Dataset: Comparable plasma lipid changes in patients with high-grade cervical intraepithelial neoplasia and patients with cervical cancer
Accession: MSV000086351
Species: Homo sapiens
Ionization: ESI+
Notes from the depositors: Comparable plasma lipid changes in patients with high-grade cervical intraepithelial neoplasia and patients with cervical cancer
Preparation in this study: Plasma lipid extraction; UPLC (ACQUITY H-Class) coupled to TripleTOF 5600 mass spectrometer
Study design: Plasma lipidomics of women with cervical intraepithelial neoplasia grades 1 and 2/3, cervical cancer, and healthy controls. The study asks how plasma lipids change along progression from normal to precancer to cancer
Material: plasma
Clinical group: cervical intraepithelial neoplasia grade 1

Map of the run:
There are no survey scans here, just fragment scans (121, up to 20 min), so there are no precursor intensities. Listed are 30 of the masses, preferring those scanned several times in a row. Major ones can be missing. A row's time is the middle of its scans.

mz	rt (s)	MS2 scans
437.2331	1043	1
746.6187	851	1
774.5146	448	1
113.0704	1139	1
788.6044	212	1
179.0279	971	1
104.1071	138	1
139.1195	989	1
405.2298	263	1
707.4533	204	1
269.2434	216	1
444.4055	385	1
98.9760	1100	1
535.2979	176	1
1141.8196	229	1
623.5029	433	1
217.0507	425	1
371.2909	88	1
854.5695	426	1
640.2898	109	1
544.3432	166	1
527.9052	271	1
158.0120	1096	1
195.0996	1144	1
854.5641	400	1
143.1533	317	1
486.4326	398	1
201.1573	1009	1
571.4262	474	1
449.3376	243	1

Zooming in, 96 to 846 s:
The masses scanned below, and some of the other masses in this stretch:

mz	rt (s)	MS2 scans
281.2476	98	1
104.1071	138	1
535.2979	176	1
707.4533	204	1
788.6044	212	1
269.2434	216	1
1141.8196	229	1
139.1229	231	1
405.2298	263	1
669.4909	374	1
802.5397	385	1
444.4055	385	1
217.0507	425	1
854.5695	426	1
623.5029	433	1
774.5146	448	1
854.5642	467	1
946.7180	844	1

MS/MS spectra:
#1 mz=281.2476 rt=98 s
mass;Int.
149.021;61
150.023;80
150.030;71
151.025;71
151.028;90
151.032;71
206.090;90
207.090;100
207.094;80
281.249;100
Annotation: Best ion formula, uncertain: C18H33O2+. Another ion of the same compound would help confirm this. Some main peaks are unassigned, so the spectrum may be mixed.

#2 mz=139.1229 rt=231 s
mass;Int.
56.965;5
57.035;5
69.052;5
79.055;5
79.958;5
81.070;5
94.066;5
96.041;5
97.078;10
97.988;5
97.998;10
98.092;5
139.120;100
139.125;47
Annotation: Best ion formula, uncertain: C8H15N2+. The call may need more than this one scan.

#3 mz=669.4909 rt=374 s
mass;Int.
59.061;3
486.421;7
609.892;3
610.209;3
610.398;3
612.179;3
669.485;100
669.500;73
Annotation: Tentatively the lipid SM 30:1;O2 (C35H71N2O6P, [M+Na]+).

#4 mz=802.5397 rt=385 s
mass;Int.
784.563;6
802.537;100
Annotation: Best ion formula, uncertain: C46H77NO8P+. A better scan would help confirm this.

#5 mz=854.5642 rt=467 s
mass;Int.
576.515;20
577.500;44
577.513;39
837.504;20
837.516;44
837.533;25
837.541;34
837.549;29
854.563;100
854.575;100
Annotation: Tentatively the lipid PC 40:7 (C48H82NO8P, [M+Na]+). Another ion of the same compound would help confirm this.
Peaks:
  m/z 837.533 C48H79NaO8P+
  m/z 837.541 C48H79NaO8P+
  m/z 854.563 precursor
  m/z 854.575 precursor

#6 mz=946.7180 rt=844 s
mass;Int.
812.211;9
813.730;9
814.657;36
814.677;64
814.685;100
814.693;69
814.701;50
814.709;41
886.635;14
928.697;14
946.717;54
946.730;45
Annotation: Likely the lipid Hex2Cer 40:1;O2 (C52H99NO13, [M+H]+).
Peaks:
  m/z 814.657 C50H88NO7+
  m/z 814.677 C47H92NO9+
  m/z 814.685 C51H92NO6+
  m/z 814.693 C51H92NO6+
  m/z 814.709 C48H96NO8+
  m/z 946.717 precursor
  m/z 946.730 precursor

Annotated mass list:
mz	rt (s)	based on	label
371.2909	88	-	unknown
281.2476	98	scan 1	tentatively C18H33O2+ (the spectrum may be mixed)
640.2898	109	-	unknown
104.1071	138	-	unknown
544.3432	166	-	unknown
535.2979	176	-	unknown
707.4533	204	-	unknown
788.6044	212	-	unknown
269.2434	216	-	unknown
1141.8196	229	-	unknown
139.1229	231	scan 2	tentatively C8H15N2+
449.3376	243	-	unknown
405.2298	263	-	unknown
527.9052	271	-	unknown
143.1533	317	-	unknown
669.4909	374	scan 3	tentatively SM 30:1;O2, C35H71N2O6P [M+Na]+
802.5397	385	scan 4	tentatively C46H77NO8P+
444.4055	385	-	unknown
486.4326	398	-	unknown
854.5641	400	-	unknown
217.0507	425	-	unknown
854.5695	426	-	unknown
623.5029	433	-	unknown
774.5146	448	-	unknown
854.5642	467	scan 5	tentatively PC 40:7, C48H82NO8P [M+Na]+
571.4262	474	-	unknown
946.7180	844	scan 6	likely Hex2Cer 40:1;O2, C52H99NO13 [M+H]+
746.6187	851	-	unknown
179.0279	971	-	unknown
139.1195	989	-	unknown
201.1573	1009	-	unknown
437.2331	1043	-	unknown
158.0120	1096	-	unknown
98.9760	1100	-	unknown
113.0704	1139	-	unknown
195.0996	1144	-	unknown